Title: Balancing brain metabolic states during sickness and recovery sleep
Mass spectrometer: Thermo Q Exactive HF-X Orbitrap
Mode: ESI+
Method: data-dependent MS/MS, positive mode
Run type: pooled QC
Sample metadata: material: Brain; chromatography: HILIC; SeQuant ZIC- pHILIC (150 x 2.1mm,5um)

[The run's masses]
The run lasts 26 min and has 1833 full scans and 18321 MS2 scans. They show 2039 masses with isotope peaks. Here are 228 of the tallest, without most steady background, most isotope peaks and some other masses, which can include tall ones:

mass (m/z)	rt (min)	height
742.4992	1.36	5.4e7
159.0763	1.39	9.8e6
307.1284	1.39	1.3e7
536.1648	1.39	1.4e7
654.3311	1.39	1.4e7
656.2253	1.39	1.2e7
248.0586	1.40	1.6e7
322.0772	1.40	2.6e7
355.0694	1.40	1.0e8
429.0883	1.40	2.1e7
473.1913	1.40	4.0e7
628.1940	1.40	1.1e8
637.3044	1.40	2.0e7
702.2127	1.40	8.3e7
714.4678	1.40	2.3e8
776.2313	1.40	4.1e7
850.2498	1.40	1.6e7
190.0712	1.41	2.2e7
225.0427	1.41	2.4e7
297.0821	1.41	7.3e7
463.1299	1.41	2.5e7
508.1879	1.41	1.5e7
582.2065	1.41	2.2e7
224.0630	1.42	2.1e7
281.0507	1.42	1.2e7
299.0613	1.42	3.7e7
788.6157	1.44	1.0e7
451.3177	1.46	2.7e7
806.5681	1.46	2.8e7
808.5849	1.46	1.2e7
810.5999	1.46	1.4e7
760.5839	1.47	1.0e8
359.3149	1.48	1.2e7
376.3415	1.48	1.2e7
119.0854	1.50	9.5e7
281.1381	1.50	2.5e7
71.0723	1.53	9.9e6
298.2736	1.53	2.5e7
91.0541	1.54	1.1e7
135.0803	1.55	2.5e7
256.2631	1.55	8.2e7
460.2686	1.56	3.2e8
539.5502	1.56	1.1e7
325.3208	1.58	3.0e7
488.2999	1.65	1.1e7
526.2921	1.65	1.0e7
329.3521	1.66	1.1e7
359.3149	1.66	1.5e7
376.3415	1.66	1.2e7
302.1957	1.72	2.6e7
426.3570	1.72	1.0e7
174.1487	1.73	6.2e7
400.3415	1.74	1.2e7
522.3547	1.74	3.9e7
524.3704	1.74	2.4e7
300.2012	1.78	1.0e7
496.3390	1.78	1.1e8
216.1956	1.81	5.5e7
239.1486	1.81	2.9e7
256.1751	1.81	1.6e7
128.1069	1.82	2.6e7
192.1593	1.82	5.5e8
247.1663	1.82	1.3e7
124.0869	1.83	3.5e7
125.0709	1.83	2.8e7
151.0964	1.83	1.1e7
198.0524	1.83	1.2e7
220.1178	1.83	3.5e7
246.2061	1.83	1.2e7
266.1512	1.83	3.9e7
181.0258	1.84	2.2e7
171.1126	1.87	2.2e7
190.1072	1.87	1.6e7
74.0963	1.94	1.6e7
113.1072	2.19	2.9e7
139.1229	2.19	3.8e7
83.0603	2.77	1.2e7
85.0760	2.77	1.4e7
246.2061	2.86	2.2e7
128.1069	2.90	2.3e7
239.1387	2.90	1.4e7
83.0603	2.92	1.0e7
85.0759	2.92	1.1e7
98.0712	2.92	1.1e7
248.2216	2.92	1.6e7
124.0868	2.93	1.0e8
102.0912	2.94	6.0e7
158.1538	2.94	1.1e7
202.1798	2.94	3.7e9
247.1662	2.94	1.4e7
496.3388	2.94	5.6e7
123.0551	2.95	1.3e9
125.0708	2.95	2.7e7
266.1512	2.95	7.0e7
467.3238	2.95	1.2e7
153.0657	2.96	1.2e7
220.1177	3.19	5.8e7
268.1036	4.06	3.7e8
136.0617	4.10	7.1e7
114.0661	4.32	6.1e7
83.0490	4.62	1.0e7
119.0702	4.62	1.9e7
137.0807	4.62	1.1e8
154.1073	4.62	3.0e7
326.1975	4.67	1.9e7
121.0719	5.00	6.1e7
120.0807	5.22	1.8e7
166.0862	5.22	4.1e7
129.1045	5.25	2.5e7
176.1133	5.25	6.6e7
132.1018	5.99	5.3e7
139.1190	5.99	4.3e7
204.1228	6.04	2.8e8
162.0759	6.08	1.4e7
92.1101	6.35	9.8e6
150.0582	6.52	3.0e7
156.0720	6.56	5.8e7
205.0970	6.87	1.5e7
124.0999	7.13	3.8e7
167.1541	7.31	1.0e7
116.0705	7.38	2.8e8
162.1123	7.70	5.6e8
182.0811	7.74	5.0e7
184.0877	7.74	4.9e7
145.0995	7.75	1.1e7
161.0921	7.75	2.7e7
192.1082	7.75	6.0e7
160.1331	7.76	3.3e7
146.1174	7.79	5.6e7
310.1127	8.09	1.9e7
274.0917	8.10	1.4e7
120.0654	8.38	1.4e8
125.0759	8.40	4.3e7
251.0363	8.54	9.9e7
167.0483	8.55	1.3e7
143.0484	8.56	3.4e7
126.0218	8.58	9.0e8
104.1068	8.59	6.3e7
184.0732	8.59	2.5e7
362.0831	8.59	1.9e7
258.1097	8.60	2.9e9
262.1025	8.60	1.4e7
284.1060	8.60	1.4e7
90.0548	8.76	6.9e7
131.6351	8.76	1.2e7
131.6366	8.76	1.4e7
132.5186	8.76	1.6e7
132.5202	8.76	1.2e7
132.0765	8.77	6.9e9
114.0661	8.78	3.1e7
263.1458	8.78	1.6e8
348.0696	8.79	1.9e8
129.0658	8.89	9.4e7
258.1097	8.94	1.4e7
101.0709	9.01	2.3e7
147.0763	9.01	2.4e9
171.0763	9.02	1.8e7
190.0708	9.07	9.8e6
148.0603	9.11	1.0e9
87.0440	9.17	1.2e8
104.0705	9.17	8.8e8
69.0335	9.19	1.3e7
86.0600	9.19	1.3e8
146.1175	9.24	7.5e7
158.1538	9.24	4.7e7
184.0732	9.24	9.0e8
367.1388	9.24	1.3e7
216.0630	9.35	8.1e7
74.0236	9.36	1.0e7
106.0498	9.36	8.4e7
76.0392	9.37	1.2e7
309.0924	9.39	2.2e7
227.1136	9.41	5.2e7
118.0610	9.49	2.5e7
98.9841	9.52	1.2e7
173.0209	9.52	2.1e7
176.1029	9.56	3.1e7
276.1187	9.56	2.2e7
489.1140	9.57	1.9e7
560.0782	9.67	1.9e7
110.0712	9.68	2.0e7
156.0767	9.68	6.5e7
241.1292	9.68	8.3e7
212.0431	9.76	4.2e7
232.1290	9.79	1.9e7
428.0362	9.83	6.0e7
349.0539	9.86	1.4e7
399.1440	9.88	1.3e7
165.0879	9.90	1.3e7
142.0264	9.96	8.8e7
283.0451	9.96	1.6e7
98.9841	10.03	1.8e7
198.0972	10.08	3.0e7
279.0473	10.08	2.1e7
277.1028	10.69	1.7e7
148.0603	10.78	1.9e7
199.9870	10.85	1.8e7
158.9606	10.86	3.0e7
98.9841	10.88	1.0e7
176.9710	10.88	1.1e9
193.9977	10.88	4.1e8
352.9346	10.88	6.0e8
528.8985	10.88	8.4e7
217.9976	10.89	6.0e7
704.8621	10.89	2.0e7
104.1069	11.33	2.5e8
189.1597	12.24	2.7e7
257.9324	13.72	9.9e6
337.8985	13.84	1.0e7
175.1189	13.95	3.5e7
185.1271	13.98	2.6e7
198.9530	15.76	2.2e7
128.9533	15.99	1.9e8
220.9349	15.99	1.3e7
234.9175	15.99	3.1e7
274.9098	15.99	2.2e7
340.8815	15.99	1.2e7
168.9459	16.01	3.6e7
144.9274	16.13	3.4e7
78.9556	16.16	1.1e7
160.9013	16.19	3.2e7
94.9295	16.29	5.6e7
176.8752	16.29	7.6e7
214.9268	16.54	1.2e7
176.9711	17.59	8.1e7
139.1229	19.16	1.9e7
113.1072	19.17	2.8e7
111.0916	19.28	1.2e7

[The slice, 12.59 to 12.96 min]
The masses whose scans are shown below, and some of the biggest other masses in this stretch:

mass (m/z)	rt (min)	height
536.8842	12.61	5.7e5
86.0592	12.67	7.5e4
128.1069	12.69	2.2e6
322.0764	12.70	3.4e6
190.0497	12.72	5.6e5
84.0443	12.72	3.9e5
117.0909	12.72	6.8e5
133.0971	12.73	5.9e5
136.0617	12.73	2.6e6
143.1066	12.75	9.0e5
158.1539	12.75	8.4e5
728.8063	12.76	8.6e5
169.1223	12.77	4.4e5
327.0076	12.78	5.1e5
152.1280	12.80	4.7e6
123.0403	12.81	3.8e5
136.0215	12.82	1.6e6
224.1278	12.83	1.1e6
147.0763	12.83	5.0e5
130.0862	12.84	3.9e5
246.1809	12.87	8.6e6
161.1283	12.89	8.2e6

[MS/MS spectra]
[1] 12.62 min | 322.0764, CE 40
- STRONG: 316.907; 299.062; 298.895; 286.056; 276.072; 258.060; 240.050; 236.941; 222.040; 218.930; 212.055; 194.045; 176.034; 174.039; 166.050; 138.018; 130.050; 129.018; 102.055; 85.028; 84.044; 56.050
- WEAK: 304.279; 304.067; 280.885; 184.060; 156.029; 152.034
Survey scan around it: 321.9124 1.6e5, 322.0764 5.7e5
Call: Ion C11H16NO10+, likely [M+H]+ of C11H15NO10; structure open. Confidence 0.97.
Assigned peaks: m/z 304.067 C11H14NO9+ loss of H2O; m/z 286.056 C11H12NO8+ loss of 2 H2O; m/z 276.072 C10H14NO8+ loss of CH2O2; m/z 258.060 C10H12NO7+ loss of CH2O2 + H2O; m/z 240.050 C10H10NO6+; m/z 222.040 C10H8NO5+; m/z 212.055 C9H10NO5+ loss of C2H6O5; m/z 194.045 C9H8NO4+; m/z 184.060 C8H10NO4+ loss of C3H6O6; m/z 176.034 C9H6NO3+; m/z 174.039 C6H8NO5+ loss of C5H8O5; m/z 166.050 C8H8NO3+ loss of C3H8O7; m/z 156.029 C6H6NO4+ loss of C5H10O6; m/z 152.034 C7H6NO3+ loss of C4H10O7; m/z 138.018 C6H4NO3+ loss of C5H12O7; m/z 130.050 C5H8NO3+ loss of C6H8O7; m/z 129.018 C5H5O4+ loss of C6H11NO6; m/z 102.055 C4H8NO2+; m/z 85.028 C4H5O2+; m/z 84.044 C4H6NO+; m/z 56.050 C3H6N+
Candidates for C11H15NO10 [M+H]+, with the chance of each: O=C(O)CCC(NC(=O)CC(O)(CC(=O)O)C(=O)O)C(=O)O 37%; O=C(O)CCC(NC(=O)C(O)(CC(=O)O)CC(=O)O)C(=O)O 11%; NC(CCC(=O)O)C(=O)OC(CC(=O)O)(CC(=O)O)C(=O)O 6%; none of these 46%

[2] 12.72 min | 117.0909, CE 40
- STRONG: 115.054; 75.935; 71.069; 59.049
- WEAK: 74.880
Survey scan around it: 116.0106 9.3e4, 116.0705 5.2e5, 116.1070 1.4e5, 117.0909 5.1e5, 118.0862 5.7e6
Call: The ion is C6H13O2+. Confidence 0.98.
Assigned peaks: m/z 59.049 C3H7O+ loss of C3H6O

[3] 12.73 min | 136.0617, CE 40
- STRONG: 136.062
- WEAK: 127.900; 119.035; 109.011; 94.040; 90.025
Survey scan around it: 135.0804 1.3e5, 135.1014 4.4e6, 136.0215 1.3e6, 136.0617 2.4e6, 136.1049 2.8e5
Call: The ion is C5H6N5+. Confidence 1.00.
Assigned peaks: m/z 136.062 C5H6N5+ precursor; m/z 119.035 C5H3N4+ loss of NH3; m/z 94.040 C4H4N3+ loss of CH2N2

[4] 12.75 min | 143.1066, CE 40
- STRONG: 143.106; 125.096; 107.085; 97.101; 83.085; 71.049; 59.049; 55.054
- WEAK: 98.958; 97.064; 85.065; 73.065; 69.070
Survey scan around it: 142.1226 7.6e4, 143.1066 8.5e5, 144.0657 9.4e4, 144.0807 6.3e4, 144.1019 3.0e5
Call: Ion C8H15O2+, likely [M+H]+ of C8H14O2; structure open. Confidence 0.72.
Assigned peaks: m/z 143.106 C8H15O2+ precursor; m/z 125.096 C8H13O+ loss of H2O; m/z 107.085 C8H11+ loss of 2 H2O; m/z 97.101 C7H13+ loss of CH2O2; m/z 97.064 C6H9O+ loss of C2H6O; m/z 85.065 C5H9O+ loss of C3H6O; m/z 83.085 C6H11+ loss of C2H4O2; m/z 73.065 C4H9O+ loss of C4H6O; m/z 71.049 C4H7O+ loss of C4H8O; m/z 69.070 C5H9+ loss of C3H6O2; m/z 59.049 C3H7O+ loss of C5H8O; m/z 55.054 C4H7+ loss of C4H8O2

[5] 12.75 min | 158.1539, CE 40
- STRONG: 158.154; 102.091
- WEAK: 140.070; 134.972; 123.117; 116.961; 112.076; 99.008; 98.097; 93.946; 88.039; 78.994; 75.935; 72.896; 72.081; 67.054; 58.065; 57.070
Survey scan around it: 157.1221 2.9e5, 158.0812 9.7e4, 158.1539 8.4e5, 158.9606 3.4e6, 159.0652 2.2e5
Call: The ion is C9H20NO+. Confidence 0.90.
Assigned peaks: m/z 158.154 C9H20NO+ precursor; m/z 123.117 C9H15+ loss of H2O + NH3; m/z 102.091 C5H12NO+ loss of C4H8; m/z 98.097 C6H12N+ loss of C3H8O; m/z 72.081 C4H10N+ loss of C5H10O; m/z 67.054 C5H7+; m/z 58.065 C3H8N+ loss of C6H12O; m/z 57.070 C4H9+ loss of C5H11NO

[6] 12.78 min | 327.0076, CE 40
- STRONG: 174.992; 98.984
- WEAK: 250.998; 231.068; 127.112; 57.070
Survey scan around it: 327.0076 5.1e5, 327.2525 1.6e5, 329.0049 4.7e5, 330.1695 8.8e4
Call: The ion is C9H19Cl3O4P+. Confidence 0.98. Class: Organic phosphoric acids and derivatives.
Assigned peaks: m/z 127.112 C8H15O+; m/z 57.070 C4H9+
Candidates for C9H18Cl3O4P [M+H]+, with the chance of each: Tris(1-chloro-2-propyl)phosphate, CC(CCl)OP(=O)(OC(C)CCl)OC(C)CCl 28%; bis(1-chloropropan-2-yl) 2-chloropropyl phosphate, CC(Cl)COP(=O)(OC(C)CCl)OC(C)CCl 5%; Tris(2-chloropropyl) phosphate, CC(Cl)COP(=O)(OCC(C)Cl)OCC(C)Cl 4%; none of these 63%

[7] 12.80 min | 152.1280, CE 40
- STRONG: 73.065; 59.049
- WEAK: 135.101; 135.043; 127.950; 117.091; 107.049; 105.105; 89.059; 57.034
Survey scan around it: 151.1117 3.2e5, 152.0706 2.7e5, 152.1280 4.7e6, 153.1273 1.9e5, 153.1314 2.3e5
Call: Ion C6H18NO3+, likely [M+NH4]+ of C6H14O3; structure open. Confidence 0.97. Class: Organooxygen compounds.
Assigned peaks: m/z 135.101 C6H15O3+ loss of NH3; m/z 117.091 C6H13O2+ loss of H2O + NH3; m/z 89.059 C4H9O2+; m/z 73.065 C4H9O+; m/z 59.049 C3H7O+

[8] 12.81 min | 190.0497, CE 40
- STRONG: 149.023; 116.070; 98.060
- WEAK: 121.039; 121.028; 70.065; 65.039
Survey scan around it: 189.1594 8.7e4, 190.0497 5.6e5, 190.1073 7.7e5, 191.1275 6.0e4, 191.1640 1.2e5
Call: Best ion formula, uncertain: C10H8NO3+. Confidence 0.86. The spectrum may be mixed.
Assigned peaks: m/z 149.023 C8H5O3+ loss of C2H3N; m/z 121.028 C7H5O2+ loss of C3H3NO

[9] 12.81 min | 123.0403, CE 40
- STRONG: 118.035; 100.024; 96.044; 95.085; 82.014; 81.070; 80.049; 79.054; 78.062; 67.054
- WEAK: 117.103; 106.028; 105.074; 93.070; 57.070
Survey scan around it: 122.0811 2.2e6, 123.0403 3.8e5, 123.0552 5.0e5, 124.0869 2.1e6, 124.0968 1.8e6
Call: By mass alone: 67.054 C5H7+. The spectrum may be mixed.

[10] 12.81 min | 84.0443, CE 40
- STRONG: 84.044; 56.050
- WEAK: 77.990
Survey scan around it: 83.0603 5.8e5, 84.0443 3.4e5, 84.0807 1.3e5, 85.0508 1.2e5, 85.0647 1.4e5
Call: Ion C4H6NO+, likely [M+H]+ of C4H5NO; structure open. Confidence 0.90.
Assigned peaks: m/z 84.044 C4H6NO+ precursor; m/z 56.050 C3H6N+ loss of CO

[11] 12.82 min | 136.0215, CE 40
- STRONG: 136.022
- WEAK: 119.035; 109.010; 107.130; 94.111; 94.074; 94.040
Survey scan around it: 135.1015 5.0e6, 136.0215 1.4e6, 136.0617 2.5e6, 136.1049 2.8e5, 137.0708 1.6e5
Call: Best ion formula, uncertain: C7H6NS+. The spectrum may be mixed.

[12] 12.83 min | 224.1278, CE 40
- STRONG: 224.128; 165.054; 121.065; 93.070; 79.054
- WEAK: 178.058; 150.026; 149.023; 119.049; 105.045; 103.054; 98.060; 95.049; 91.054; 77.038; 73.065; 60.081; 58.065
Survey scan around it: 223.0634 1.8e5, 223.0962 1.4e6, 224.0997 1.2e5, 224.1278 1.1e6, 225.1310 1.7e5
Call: The ion is C12H18NO3+. Confidence 1.00.
Assigned peaks: m/z 224.128 C12H18NO3+ precursor; m/z 165.054 C9H9O3+ loss of C3H9N; m/z 121.065 C8H9O+ loss of C4H9NO2; m/z 119.049 C8H7O+ loss of C4H11NO2; m/z 103.054 C8H7+ loss of C4H11NO3; m/z 95.049 C6H7O+ loss of C6H11NO2; m/z 93.070 C7H9+ loss of C5H9NO3; m/z 91.054 C7H7+ loss of C5H11NO3; m/z 79.054 C6H7+ loss of C6H11NO3; m/z 77.038 C6H5+ loss of C6H13NO3; m/z 73.065 C4H9O+ loss of C8H9NO2; m/z 60.081 C3H10N+ loss of C9H8O3; m/z 58.065 C3H8N+ loss of C9H10O3
Candidates for C12H18NO3 [M]+, with the chance of each: tyrosine betaine, C[N+](C)(C)C(Cc1ccc(O)cc1)C(=O)O 10%; C[N+](C)(C)CC(OC(=O)O)c1ccccc1 (in silico) 5%; none of these 85%

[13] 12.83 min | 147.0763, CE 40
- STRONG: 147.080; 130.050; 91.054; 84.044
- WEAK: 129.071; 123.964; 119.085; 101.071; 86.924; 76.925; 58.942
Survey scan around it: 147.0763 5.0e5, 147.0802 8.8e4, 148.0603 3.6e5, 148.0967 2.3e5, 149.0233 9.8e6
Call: Likely Glutamine, NC(=O)CCC(N)C(=O)O (C5H10N2O3, [M+H]+). This scan alone may not settle the call. Confidence 0.87.
Assigned peaks: m/z 130.050 C5H8NO3+ loss of NH3; m/z 101.071 C4H9N2O+ loss of CH2O2; m/z 84.044 C4H6NO+ loss of CH5NO2
Candidates for C5H10N2O3 [M+H]+, with the chance of each: Glutamine, NC(=O)CCC(N)C(=O)O 87%; none of these 13%

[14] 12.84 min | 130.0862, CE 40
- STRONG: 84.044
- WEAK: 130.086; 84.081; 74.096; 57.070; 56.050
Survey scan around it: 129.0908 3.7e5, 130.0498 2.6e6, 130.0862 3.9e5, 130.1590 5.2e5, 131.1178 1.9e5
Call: Ion C6H12NO2+, likely [M+H]+ of C6H11NO2; structure open. Confidence 0.92.
Assigned peaks: m/z 130.086 C6H12NO2+ precursor; m/z 84.044 C4H6NO+ loss of C2H6O
Candidates for C6H11NO2 [M+H]+, with the chance of each: Pipecolic acid, O=C(O)C1CCCCN1 32%; none of these 68%

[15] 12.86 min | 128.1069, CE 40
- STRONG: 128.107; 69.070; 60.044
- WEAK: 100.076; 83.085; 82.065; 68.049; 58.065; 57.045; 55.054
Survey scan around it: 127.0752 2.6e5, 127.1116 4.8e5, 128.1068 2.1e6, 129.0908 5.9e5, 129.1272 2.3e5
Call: The ion is C7H14NO+. Confidence 1.00.
Assigned peaks: m/z 128.107 C7H14NO+ precursor; m/z 100.076 C5H10NO+ loss of C2H4; m/z 83.085 C6H11+ loss of CH3NO; m/z 82.065 C5H8N+ loss of C2H6O; m/z 69.070 C5H9+ loss of C2H5NO; m/z 68.049 C4H6N+ loss of C3H8O; m/z 60.044 C2H6NO+ loss of C5H8; m/z 58.065 C3H8N+ loss of C4H6O; m/z 55.054 C4H7+ loss of C3H7NO

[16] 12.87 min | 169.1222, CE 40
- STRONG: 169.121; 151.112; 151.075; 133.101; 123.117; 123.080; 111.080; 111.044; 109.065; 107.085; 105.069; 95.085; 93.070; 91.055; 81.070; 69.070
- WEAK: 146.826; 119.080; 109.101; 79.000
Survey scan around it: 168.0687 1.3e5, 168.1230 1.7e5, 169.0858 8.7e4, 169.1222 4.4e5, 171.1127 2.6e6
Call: Ion C10H17O2+, likely [M+H]+ of C10H16O2; structure open. Confidence 0.93.
Assigned peaks: m/z 169.121 C10H17O2+ precursor; m/z 151.112 C10H15O+ loss of H2O; m/z 133.101 C10H13+ loss of 2 H2O; m/z 123.117 C9H15+ loss of CH2O2; m/z 123.080 C8H11O+ loss of C2H6O; m/z 111.080 C7H11O+ loss of C3H6O; m/z 111.044 C6H7O2+ loss of C4H10; m/z 109.101 C8H13+ loss of C2H4O2; m/z 109.065 C7H9O+ loss of C3H8O; m/z 107.085 C8H11+ loss of C2H6O2; m/z 105.069 C8H9+; m/z 95.085 C7H11+ loss of C3H6O2; m/z 93.070 C7H9+ loss of C3H8O2; m/z 91.055 C7H7+; m/z 81.070 C6H9+ loss of C4H8O2; m/z 69.070 C5H9+ loss of C5H8O2

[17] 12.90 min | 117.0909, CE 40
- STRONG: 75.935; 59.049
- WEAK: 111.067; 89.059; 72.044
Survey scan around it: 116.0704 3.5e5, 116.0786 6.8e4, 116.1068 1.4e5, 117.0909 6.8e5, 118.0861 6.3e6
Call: The ion is C6H13O2+. Confidence 1.00.
Assigned peaks: m/z 89.059 C4H9O2+ loss of C2H4; m/z 59.049 C3H7O+ loss of C3H6O

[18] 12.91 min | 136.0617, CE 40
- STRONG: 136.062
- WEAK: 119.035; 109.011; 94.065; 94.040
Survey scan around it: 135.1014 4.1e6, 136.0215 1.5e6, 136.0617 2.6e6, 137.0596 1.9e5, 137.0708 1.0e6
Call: The ion is C5H6N5+. Confidence 1.00.
Assigned peaks: m/z 136.062 C5H6N5+ precursor; m/z 119.035 C5H3N4+ loss of NH3; m/z 94.040 C4H4N3+ loss of CH2N2

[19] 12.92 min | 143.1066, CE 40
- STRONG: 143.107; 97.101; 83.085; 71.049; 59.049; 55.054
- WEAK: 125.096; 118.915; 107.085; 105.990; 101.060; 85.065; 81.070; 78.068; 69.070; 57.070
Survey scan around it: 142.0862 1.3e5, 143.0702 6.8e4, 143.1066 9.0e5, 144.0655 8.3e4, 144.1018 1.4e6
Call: Ion C8H15O2+, likely [M+H]+ of C8H14O2; structure open. Confidence 0.72.
Assigned peaks: m/z 143.107 C8H15O2+ precursor; m/z 125.096 C8H13O+ loss of H2O; m/z 107.085 C8H11+ loss of 2 H2O; m/z 101.060 C5H9O2+ loss of C3H6; m/z 97.101 C7H13+ loss of CH2O2; m/z 85.065 C5H9O+ loss of C3H6O; m/z 83.085 C6H11+ loss of C2H4O2; m/z 81.070 C6H9+ loss of C2H6O2; m/z 71.049 C4H7O+ loss of C4H8O; m/z 69.070 C5H9+ loss of C3H6O2; m/z 59.049 C3H7O+ loss of C5H8O; m/z 57.070 C4H9+ loss of C4H6O2; m/z 55.054 C4H7+ loss of C4H8O2

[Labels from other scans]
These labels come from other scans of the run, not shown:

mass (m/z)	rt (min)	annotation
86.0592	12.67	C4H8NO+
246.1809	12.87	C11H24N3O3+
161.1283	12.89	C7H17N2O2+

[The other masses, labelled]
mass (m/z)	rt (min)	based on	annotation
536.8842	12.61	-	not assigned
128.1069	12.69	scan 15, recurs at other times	C7H14NO+ (perhaps background, or a peak's tail)
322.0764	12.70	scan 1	probably C11H15NO10 [M+H]+
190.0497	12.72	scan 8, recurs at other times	tentatively C10H8NO3+ (the spectrum may be mixed) (perhaps background, or a peak's tail)
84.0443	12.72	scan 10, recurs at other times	probably C4H5NO [M+H]+ (perhaps background, or a peak's tail)
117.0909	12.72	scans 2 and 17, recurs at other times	C6H13O2+ (perhaps background, or a peak's tail)
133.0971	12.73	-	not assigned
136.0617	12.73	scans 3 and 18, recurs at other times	C5H6N5+ (perhaps background, or a peak's tail)
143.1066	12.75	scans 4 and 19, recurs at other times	probably C8H14O2 [M+H]+ (perhaps background, or a peak's tail)
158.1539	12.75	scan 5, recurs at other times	C9H20NO+ (perhaps background, or a peak's tail)
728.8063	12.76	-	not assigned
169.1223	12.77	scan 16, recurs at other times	probably C10H16O2 [M+H]+ (perhaps background, or a peak's tail)
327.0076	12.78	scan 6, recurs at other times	C9H19Cl3O4P+ (perhaps background, or a peak's tail)
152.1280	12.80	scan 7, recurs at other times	probably C6H14O3 [M+NH4]+ (perhaps background, or a peak's tail)
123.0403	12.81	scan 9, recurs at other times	not assigned (perhaps background, or a peak's tail)
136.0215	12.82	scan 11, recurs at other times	tentatively C7H6NS+ (the spectrum may be mixed) (perhaps background, or a peak's tail)
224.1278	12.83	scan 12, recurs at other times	C12H18NO3+ (perhaps background, or a peak's tail)
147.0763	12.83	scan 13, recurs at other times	likely Glutamine, C5H10N2O3 [M+H]+ (perhaps background, or a peak's tail)
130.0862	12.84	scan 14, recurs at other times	probably C6H11NO2 [M+H]+ (perhaps background, or a peak's tail)